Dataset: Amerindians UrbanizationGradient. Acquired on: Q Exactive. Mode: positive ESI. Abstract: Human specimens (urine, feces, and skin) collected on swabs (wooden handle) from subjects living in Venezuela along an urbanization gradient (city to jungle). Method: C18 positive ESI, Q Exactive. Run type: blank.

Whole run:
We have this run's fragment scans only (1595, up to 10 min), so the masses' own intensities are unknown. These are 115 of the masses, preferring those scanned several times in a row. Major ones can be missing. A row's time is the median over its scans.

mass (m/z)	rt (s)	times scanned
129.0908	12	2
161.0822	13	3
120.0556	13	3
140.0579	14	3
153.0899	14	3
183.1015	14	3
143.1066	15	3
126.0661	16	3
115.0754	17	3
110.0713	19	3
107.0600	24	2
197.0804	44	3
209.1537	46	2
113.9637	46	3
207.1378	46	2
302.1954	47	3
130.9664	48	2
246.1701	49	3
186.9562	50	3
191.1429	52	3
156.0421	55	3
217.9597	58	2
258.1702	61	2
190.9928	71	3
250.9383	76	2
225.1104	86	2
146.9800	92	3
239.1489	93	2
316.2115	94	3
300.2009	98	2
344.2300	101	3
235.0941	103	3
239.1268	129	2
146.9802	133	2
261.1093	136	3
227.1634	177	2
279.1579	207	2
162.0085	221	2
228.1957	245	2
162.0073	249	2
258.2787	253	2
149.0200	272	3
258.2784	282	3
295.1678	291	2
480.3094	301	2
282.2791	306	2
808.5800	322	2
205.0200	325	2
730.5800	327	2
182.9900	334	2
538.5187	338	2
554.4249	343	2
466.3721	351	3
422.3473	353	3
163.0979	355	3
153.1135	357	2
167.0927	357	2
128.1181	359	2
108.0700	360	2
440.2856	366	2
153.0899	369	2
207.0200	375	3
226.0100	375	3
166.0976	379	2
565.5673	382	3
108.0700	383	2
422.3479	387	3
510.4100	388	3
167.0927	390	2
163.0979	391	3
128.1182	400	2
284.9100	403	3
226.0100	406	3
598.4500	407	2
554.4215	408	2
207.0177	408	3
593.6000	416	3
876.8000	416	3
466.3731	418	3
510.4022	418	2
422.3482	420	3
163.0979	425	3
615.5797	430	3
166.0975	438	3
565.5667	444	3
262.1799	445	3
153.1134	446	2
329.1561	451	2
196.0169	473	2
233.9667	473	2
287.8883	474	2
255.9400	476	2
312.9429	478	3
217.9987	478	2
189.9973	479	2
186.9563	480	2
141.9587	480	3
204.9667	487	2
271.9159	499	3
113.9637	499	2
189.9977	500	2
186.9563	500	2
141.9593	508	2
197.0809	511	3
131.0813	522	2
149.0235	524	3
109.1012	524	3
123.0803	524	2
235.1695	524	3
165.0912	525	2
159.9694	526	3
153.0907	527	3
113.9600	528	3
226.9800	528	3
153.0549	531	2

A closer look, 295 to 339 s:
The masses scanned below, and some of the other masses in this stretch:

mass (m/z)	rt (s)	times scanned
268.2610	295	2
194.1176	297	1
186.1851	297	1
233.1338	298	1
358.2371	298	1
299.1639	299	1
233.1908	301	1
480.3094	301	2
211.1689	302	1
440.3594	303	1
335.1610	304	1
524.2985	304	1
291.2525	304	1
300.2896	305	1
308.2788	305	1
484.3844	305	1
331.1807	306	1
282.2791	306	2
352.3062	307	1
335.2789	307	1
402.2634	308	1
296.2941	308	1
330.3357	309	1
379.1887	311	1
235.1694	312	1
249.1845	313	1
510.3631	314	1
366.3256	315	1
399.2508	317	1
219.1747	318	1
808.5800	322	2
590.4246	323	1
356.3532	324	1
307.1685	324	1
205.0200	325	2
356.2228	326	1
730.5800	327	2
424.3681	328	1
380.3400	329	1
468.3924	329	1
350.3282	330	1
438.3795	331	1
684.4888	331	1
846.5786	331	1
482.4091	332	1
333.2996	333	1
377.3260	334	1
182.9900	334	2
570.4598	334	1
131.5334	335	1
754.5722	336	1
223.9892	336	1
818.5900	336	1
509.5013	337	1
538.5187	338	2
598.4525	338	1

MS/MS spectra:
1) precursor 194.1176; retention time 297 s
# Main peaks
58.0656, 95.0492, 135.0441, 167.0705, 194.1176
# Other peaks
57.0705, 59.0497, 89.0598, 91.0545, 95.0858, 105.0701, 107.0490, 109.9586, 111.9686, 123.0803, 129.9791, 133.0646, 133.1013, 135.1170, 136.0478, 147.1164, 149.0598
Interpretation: Ion formula C11H16NO2+; adduct and structure open.
Annotated peaks:
  194.1176 = C11H16NO2+ (precursor)
  149.0598 = C9H9O2+ (C2H7N lost)
  135.1170 = C10H15+ (CHNO2 lost)
  135.0441 = C8H7O2+ (C3H9N lost)
  123.0803 = C8H11O+ (C3H5NO lost)
  95.0492 = C6H7O+ (C5H9NO lost)
  58.0656 = C3H8N+

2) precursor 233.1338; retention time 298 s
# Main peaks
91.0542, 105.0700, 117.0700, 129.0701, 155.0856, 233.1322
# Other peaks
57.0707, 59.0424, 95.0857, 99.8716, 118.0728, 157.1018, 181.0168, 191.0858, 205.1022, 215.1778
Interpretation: Ion formula C18H17+; adduct and structure open.
Annotated peaks:
  233.1322 = C18H17+ (precursor)
  205.1022 = C16H13+ (C2H4 lost)
  191.0858 = C15H11+ (C3H6 lost)
  157.1018 = C12H13+ (C6H4 lost)
  155.0856 = C12H11+ (C6H6 lost)
  129.0701 = C10H9+
  117.0700 = C9H9+
  105.0700 = C8H9+
  95.0857 = C7H11+
  91.0542 = C7H7+
  57.0707 = C4H9+

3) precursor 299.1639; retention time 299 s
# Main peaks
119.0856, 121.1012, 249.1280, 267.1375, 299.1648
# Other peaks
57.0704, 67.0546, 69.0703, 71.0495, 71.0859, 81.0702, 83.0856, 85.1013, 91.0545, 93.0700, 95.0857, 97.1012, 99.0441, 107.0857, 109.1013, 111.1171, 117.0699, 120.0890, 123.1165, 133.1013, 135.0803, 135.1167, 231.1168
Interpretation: Precursor ion composition C19H23O3+; no structure assigned.
Annotated peaks:
  299.1648 = C19H23O3+ (precursor)
  267.1375 = C18H19O2+ (CH4O lost)
  249.1280 = C18H17O+
  231.1168 = C18H15+
  121.1012 = C9H13+
  119.0856 = C9H11+
  109.1013 = C8H13+
  97.1012 = C7H13+
  95.0857 = C7H11+
  83.0856 = C6H11+
  81.0702 = C6H9+
  71.0859 = C5H11+
  69.0703 = C5H9+
  57.0704 = C4H9+

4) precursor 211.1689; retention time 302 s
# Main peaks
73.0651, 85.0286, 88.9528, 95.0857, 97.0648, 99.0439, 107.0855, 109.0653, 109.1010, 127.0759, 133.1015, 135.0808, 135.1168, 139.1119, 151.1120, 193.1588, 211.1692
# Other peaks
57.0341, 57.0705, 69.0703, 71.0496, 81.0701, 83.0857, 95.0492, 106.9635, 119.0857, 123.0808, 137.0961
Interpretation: Precursor ion composition C13H23O2+; no structure assigned.
Annotated peaks:
  211.1692 = C13H23O2+ (precursor)
  193.1588 = C13H21O+ (H2O lost)
  151.1120 = C10H15O+ (C3H8O lost)
  139.1119 = C9H15O+ (C4H8O lost)
  137.0961 = C9H13O+ (C4H10O lost)
  135.1168 = C10H15+ (C3H8O2 lost)
  133.1015 = C10H13+
  127.0759 = C7H11O2+ (C6H12 lost)
  123.0808 = C8H11O+ (C5H12O lost)
  109.1010 = C8H13+
  109.0653 = C7H9O+
  107.0855 = C8H11+
  99.0439 = C5H7O2+
  97.0648 = C6H9O+
  95.0857 = C7H11+
  95.0492 = C6H7O+
  85.0286 = C4H5O2+
  83.0857 = C6H11+
  81.0701 = C6H9+
  73.0651 = C4H9O+
  71.0496 = C4H7O+
  69.0703 = C5H9+
  57.0705 = C4H9+
  57.0341 = C3H5O+

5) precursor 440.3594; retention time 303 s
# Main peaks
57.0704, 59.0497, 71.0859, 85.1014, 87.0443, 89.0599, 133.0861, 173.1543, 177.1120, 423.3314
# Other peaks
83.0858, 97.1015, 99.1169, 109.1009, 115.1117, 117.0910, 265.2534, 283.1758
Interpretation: Ion C22H50NO7+, likely [M+NH4]+ of C22H46O7; structure open. Likely class: Organooxygen compounds.
Candidates for C22H46O7 [M+NH4]+, with the chance of each:
  CCCCCCCCCCOCCOCCOCCOCCOCCOCCO (0.44)
  CC(C)CCCCCCCOCCOCCOCCOCCOCCOCCO (0.07)
  something else (0.49)
Annotated peaks:
  423.3314 = C22H47O7+ (NH3 lost)
  283.1758 = C12H27O7+
  177.1120 = C8H17O4+
  173.1543 = C10H21O2+
  133.0861 = C6H13O3+
  117.0910 = C6H13O2+
  115.1117 = C7H15O+
  99.1169 = C7H15+
  89.0599 = C4H9O2+
  87.0443 = C4H7O2+
  85.1014 = C6H13+
  83.0858 = C6H11+
  71.0859 = C5H11+
  59.0497 = C3H7O+
  57.0704 = C4H9+

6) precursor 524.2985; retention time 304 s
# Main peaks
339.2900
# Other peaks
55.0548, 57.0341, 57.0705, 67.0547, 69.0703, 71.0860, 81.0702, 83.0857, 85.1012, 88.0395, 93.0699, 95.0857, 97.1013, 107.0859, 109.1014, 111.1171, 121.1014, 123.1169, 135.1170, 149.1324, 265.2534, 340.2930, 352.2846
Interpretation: Ion formula C24H47NO9P+; adduct and structure open.
Annotated peaks:
  339.2900 = C21H39O3+
  135.1170 = C10H15+
  121.1014 = C9H13+
  109.1014 = C8H13+
  97.1013 = C7H13+
  95.0857 = C7H11+
  88.0395 = C3H6NO2+
  83.0857 = C6H11+
  81.0702 = C6H9+
  69.0703 = C5H9+
  67.0547 = C5H7+
  57.0705 = C4H9+
  57.0341 = C3H5O+
  55.0548 = C4H7+

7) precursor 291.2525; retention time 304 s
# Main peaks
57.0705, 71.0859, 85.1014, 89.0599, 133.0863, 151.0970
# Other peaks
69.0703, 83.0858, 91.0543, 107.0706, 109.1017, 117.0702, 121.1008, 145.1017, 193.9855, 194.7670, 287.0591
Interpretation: [M+H]+ of C16H34O4; a weak lead is 2-[2-(2-decoxyethoxy)ethoxy]ethanol, CCCCCCCCCCOCCOCCOCCO or something close to it. Likely class: Organooxygen compounds.
Annotated peaks:
  151.0970 = C6H15O4+
  109.1017 = C8H13+
  107.0706 = C4H11O3+
  91.0543 = C7H7+
  85.1014 = C6H13+
  71.0859 = C5H11+
  57.0705 = C4H9+

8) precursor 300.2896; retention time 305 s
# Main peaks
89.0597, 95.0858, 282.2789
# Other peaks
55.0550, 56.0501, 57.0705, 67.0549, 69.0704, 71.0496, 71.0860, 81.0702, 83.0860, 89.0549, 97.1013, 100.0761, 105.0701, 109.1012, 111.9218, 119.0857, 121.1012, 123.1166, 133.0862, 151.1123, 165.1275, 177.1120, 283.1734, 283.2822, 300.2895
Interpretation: Ion C18H38NO2+, likely [M+H]+ of C18H37NO2; structure open.
Annotated peaks:
  300.2895 = C18H38NO2+ (precursor)
  282.2789 = C18H36NO+ (H2O lost)
  123.1166 = C9H15+
  121.1012 = C9H13+
  119.0857 = C9H11+
  109.1012 = C8H13+
  97.1013 = C7H13+
  95.0858 = C7H11+
  83.0860 = C6H11+
  81.0702 = C6H9+
  71.0860 = C5H11+
  71.0496 = C4H7O+
  69.0704 = C5H9+
  57.0705 = C4H9+
  56.0501 = C3H6N+
  55.0550 = C4H7+

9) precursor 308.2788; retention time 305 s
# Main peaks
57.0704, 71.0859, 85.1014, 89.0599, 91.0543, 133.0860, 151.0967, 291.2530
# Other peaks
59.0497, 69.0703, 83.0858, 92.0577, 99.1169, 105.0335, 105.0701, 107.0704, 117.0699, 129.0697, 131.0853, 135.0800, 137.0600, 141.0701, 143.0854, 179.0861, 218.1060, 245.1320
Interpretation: Elutes with scan 7, and the two masses fit one molecule, C16H34O4, as [M+H]+ there and [M+NH4]+ here. The ion is then C16H38NO4+.
Candidates for C16H34O4 [M+NH4]+, with the chance of each:
  2-[2-(2-decoxyethoxy)ethoxy]ethanol, CCCCCCCCCCOCCOCCOCCO (0.49)
  2-[2-[2-(8-methylnonoxy)ethoxy]ethoxy]ethanol, CC(C)CCCCCCCOCCOCCOCCO (0.14)
  2-[2-[2-(3-methylnonoxy)ethoxy]ethoxy]ethanol, CCCCCCC(C)CCOCCOCCOCCO (0.06)
  2-[2-[2-(7-methylnonoxy)ethoxy]ethoxy]ethanol, CCC(C)CCCCCCOCCOCCOCCO (0.04)
  something else (0.27)
Annotated peaks:
  291.2530 = C16H35O4+ (NH3 lost)
  151.0967 = C6H15O4+
  107.0704 = C4H11O3+
  105.0701 = C8H9+
  99.1169 = C7H15+
  91.0543 = C7H7+
  85.1014 = C6H13+
  83.0858 = C6H11+
  71.0859 = C5H11+
  59.0497 = C3H7O+
  57.0704 = C4H9+

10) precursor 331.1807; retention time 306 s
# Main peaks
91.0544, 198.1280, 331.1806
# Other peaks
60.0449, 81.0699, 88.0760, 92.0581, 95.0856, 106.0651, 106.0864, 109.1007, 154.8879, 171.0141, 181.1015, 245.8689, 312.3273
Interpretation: Ion C22H23N2O+, likely [M+H]+ of C22H22N2O; structure open.
Annotated peaks:
  331.1806 = C22H23N2O+ (precursor)
  198.1280 = C14H16N+
  181.1015 = C14H13+
  91.0544 = C7H7+
  60.0449 = C2H6NO+

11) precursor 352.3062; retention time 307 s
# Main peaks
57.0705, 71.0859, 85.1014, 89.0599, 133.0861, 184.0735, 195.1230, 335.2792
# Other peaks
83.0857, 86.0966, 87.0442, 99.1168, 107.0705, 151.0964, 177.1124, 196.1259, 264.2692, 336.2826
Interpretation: Ion C18H42NO5+, likely [M+NH4]+ of C18H38O5; structure open.
Candidates for C18H38O5 [M+NH4]+, with the chance of each:
  2-[2-[2-(2-decoxyethoxy)ethoxy]ethoxy]ethanol, CCCCCCCCCCOCCOCCOCCOCCO (0.37)
  2-[2-[2-[2-(8-methylnonoxy)ethoxy]ethoxy]ethoxy]ethanol, CC(C)CCCCCCCOCCOCCOCCOCCO (0.05)
  something else (0.58)
Annotated peaks:
  335.2792 = C18H39O5+ (NH3 lost)
  195.1230 = C8H19O5+
  151.0964 = C6H15O4+
  107.0705 = C4H11O3+
  99.1168 = C7H15+
  85.1014 = C6H13+
  83.0857 = C6H11+
  71.0859 = C5H11+
  57.0705 = C4H9+

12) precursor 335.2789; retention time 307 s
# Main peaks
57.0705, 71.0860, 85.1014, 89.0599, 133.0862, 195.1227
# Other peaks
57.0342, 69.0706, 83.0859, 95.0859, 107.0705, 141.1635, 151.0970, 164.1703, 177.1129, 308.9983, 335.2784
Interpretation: Comes out with scan 11, and the two masses fit one molecule, C18H38O5, as [M+NH4]+ there and [M+H]+ here. [M+H]+ of C18H38O5; a weak lead is 2-[2-[2-(2-decoxyethoxy)ethoxy]ethoxy]ethanol, CCCCCCCCCCOCCOCCOCCOCCO or something close to it.
Annotated peaks:
  335.2784 = C18H39O5+ (precursor)
  195.1227 = C8H19O5+
  85.1014 = C6H13+
  83.0859 = C6H11+
  71.0860 = C5H11+
  57.0705 = C4H9+

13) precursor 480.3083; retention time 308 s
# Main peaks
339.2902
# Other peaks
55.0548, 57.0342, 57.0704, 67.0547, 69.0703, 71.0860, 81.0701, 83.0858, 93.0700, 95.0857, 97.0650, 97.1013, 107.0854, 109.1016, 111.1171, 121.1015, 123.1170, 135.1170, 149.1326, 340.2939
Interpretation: LPE 18:1, C23H46NO7P, [M+H]+; lysophosphatidylethanolamine by its class-specific fragments.
Annotated peaks:
  339.2902 = C21H39O3+
  135.1170 = C10H15+
  121.1015 = C9H13+
  109.1016 = C8H13+
  97.1013 = C7H13+
  95.0857 = C7H11+
  83.0858 = C6H11+
  81.0701 = C6H9+
  69.0703 = C5H9+
  57.0704 = C4H9+

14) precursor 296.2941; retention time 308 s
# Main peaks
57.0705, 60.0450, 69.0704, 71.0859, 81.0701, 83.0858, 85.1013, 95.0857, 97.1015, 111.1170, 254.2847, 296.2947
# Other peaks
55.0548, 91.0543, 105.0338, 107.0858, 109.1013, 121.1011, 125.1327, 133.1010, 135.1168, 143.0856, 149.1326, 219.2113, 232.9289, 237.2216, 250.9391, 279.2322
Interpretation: Ion formula C19H38NO+; adduct and structure open.
Annotated peaks:
  296.2947 = C19H38NO+ (precursor)
  254.2847 = C17H36N+ (C2H2O lost)
  237.2216 = C16H29O+ (C3H9N lost)
  219.2113 = C16H27+
  149.1326 = C11H17+
  135.1168 = C10H15+
  133.1010 = C10H13+
  125.1327 = C9H17+
  121.1011 = C9H13+
  111.1170 = C8H15+
  109.1013 = C8H13+
  107.0858 = C8H11+
  97.1015 = C7H13+
  95.0857 = C7H11+
  91.0543 = C7H7+
  85.1013 = C6H13+
  83.0858 = C6H11+
  81.0701 = C6H9+
  71.0859 = C5H11+
  69.0704 = C5H9+
  60.0450 = C2H6NO+
  57.0705 = C4H9+
  55.0548 = C4H7+

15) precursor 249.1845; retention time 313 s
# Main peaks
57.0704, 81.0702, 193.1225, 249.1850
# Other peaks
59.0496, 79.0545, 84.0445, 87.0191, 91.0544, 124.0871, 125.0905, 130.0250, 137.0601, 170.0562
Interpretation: Ion C16H25O2+, likely [M+H]+ of C16H24O2; structure open.
Candidates for C16H24O2 [M+H]+, with the chance of each:
  3',5'-Bis(tert-butyl)-4'-hydroxyacetophenone, CC(=O)c1cc(C(C)(C)C)c(O)c(C(C)(C)C)c1 (0.36)
  something else (0.64)
Annotated peaks:
  249.1850 = C16H25O2+ (precursor)
  193.1225 = C12H17O2+ (C4H8 lost)
  137.0601 = C8H9O2+
  91.0544 = C7H7+
  81.0702 = C6H9+
  79.0545 = C6H7+
  59.0496 = C3H7O+
  57.0704 = C4H9+

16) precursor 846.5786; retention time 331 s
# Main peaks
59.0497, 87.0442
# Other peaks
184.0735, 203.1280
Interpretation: Small ions: 87.0442 C4H7O2+, 59.0497 C3H7O+.

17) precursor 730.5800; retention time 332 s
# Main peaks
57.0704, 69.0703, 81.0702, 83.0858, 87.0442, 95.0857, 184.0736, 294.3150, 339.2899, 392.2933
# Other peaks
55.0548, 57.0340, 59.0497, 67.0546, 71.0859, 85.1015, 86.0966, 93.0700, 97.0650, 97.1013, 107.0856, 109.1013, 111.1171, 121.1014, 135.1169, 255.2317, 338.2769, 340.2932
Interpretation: Small ions: 135.1169 C10H15+, 121.1014 C9H13+, 111.1171 C8H15+, 109.1013 C8H13+, 107.0856 C8H11+, 97.1013 C7H13+, 95.0857 C7H11+, 93.0700 C7H9+, 87.0442 C4H7O2+, 86.0966 C5H12N+, 85.1015 C6H13+, 83.0858 C6H11+, 81.0702 C6H9+, 71.0859 C5H11+, 69.0703 C5H9+, 67.0546 C5H7+, 59.0497 C3H7O+, 57.0704 C4H9+, 57.0340 C3H5O+, 55.0548 C4H7+.

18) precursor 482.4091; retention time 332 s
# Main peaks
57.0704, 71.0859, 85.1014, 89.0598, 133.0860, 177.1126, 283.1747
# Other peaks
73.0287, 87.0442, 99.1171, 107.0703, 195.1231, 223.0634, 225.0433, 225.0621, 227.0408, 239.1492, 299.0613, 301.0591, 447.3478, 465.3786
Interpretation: Ion C25H56NO7+, likely [M+NH4]+ of C25H52O7; structure open. Likely class: Organooxygen compounds.
Candidates for C25H52O7 [M+NH4]+, with the chance of each:
  CCCCCCCCCCCCCOCCOCCOCCOCCOCCOCCO (0.28)
  CCCCCCCCCCCC(C)OCCOCCOCCOCCOCCOCCO (in silico) (0.06)
  something else (0.66)
Annotated peaks:
  465.3786 = C25H53O7+ (NH3 lost)
  283.1747 = C12H27O7+
  87.0442 = C4H7O2+
  85.1014 = C6H13+
  73.0287 = C3H5O2+
  71.0859 = C5H11+
  57.0704 = C4H9+

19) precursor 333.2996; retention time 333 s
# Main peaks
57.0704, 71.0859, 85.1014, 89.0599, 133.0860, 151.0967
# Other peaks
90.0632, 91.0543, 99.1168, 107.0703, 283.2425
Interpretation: [M+H]+ of C19H40O4; a weak lead is 2-[2-(2-tridecoxyethoxy)ethoxy]ethanol, CCCCCCCCCCCCCOCCOCCOCCO or something close to it. Likely class: Organooxygen compounds.
Annotated peaks:
  151.0967 = C6H15O4+
  107.0703 = C4H11O3+
  85.1014 = C6H13+
  71.0859 = C5H11+
  57.0704 = C4H9+

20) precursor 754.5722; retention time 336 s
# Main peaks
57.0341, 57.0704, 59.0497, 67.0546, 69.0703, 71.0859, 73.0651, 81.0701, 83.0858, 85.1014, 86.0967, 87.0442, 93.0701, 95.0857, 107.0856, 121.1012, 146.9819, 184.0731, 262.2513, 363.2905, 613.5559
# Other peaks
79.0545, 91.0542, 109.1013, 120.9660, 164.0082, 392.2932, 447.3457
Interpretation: Best ion formula, uncertain: C43H81NO7P+. Likely class: Glycerophospholipids.
Annotated peaks:
  613.5559 = C41H73O3+
  447.3457 = C28H47O4+
  363.2905 = C23H39O3+
  184.0731 = C5H15NO4P+
  121.1012 = C9H13+
  109.1013 = C8H13+
  107.0856 = C8H11+
  95.0857 = C7H11+
  93.0701 = C7H9+
  91.0542 = C7H7+
  87.0442 = C4H7O2+
  86.0967 = C5H12N+
  85.1014 = C6H13+
  83.0858 = C6H11+
  81.0701 = C6H9+
  79.0545 = C6H7+
  73.0651 = C4H9O+
  71.0859 = C5H11+
  69.0703 = C5H9+
  67.0546 = C5H7+
  59.0497 = C3H7O+
  57.0704 = C4H9+
  57.0341 = C3H5O+

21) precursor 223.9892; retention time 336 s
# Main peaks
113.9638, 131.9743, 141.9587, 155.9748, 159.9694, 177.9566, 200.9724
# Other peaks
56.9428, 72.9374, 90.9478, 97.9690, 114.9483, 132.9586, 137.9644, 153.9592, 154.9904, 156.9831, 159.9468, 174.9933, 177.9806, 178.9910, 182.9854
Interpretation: Likely inorganic or metal-containing ion.

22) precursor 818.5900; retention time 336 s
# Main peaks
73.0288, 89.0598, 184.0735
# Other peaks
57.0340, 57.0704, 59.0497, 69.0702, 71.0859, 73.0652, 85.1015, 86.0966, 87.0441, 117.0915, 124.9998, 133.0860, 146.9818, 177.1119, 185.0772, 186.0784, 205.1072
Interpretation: Small ions: 89.0598 C4H9O2+, 86.0966 C5H12N+, 85.1015 C6H13+, 73.0288 C3H5O2+, 71.0859 C5H11+, 59.0497 C3H7O+, 57.0704 C4H9+. Often a marker: 89.0598 (polyethylene glycol unit); isomers are possible.

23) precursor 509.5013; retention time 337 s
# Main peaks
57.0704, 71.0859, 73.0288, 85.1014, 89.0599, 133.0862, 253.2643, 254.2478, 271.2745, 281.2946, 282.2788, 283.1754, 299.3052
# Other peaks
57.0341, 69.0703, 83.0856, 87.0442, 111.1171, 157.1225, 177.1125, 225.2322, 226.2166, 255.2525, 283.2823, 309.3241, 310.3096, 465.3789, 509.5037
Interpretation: [M+H]+ of C32H64N2O2; probably N-[2-(tetradecanoylamino)ethyl]hexadecanamide, CCCCCCCCCCCCCCCC(=O)NCCNC(=O)CCCCCCCCCCCCC or a near isomer.
Annotated peaks:
  509.5037 = C32H65N2O2+ (precursor)
  310.3096 = C20H40NO+
  299.3052 = C18H39N2O+
  282.2788 = C18H36NO+
  281.2946 = C18H37N2+
  271.2745 = C16H35N2O+
  254.2478 = C16H32NO+
  253.2643 = C16H33N2+
  226.2166 = C14H28NO+
  225.2322 = C14H29N2+
  87.0442 = C4H7O2+
  85.1014 = C6H13+
  73.0288 = C3H5O2+
  71.0859 = C5H11+
  69.0703 = C5H9+
  57.0704 = C4H9+
  57.0341 = C3H5O+

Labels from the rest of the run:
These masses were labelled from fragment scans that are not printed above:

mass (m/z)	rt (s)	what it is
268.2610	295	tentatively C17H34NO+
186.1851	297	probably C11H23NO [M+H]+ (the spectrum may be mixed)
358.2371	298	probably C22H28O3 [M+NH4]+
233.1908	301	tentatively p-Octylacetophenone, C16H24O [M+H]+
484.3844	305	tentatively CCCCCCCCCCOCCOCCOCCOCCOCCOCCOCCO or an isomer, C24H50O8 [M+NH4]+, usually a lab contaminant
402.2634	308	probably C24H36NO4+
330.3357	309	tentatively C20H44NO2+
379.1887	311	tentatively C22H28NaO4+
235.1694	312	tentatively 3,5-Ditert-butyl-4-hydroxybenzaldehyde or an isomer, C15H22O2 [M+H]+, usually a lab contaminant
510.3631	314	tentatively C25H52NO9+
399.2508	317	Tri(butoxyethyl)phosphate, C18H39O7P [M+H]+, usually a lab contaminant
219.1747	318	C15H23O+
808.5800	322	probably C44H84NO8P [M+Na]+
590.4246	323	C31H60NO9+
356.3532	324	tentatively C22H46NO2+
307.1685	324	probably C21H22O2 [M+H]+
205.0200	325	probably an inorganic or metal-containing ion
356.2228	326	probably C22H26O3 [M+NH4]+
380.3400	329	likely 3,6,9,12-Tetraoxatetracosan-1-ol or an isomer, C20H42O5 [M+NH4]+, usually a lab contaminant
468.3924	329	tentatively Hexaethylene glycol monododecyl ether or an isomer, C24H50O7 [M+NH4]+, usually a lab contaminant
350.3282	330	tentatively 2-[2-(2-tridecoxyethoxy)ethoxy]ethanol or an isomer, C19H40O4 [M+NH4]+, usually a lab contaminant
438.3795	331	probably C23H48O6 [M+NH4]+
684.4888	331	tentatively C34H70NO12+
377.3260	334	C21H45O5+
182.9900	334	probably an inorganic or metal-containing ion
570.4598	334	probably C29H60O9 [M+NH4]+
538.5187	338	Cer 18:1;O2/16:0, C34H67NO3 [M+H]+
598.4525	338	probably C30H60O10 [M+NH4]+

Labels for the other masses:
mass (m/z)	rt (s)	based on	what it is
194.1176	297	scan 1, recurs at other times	C11H16NO2+ (perhaps background, or a peak's tail)
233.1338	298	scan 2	C18H17+
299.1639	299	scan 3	C19H23O3+
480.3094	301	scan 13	LPE 18:1, C23H46NO7P [M+H]+
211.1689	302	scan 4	C13H23O2+
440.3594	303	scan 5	probably C22H46O7 [M+NH4]+, in a PEG-type series, so probably a contaminant
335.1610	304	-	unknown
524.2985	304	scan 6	C24H47NO9P+
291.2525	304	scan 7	tentatively 2-[2-(2-decoxyethoxy)ethoxy]ethanol or an isomer, C16H34O4 [M+H]+, usually a lab contaminant
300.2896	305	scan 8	probably C18H37NO2 [M+H]+
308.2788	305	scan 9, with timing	probably [M+NH4]+ of the molecule that gives 291.2525 (tentatively 2-[2-(2-decoxyethoxy)ethoxy]ethanol or an isomer), usually a lab contaminant
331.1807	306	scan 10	probably C22H22N2O [M+H]+
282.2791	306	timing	probably [M+H-H2O]+ of the molecule that gives 300.2896 (C18H37NO2)
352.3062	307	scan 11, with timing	probably [M+NH4]+ of the molecule that gives 335.2789 (C18H38O5), usually a lab contaminant
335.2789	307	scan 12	tentatively 2-[2-[2-(2-decoxyethoxy)ethoxy]ethoxy]ethanol or an isomer, C18H38O5 [M+H]+, usually a lab contaminant
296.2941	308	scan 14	C19H38NO+
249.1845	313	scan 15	probably C16H24O2 [M+H]+
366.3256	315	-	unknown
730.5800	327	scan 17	unknown
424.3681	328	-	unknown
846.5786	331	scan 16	unknown
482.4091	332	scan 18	probably C25H52O7 [M+NH4]+
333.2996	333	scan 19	tentatively 2-[2-(2-tridecoxyethoxy)ethoxy]ethanol or an isomer, C19H40O4 [M+H]+, usually a lab contaminant
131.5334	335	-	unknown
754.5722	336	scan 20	tentatively C43H81NO7P+
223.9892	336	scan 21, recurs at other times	probably an inorganic or metal-containing ion (perhaps background, or a peak's tail)
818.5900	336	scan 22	unknown
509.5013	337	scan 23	likely N-[2-(tetradecanoylamino)ethyl]hexadecanamide or an isomer, C32H64N2O2 [M+H]+, usually a lab contaminant

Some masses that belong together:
- At 304 s, 2 masses probably come from one molecule, tentatively 2-[2-(2-decoxyethoxy)ethoxy]ethanol or an isomer (C16H34O4), usually a lab contaminant: 291.2525 [M+H]+ and 308.2788 [M+NH4]+.
- At 305 s, 2 masses probably come from one molecule, C18H37NO2: 300.2896 [M+H]+ and 282.2791 [M+H-H2O]+.
- At 307 s, 2 masses probably come from one molecule, tentatively 2-[2-[2-(2-decoxyethoxy)ethoxy]ethoxy]ethanol or an isomer (C18H38O5), usually a lab contaminant: 335.2789 [M+H]+ and 352.3062 [M+NH4]+.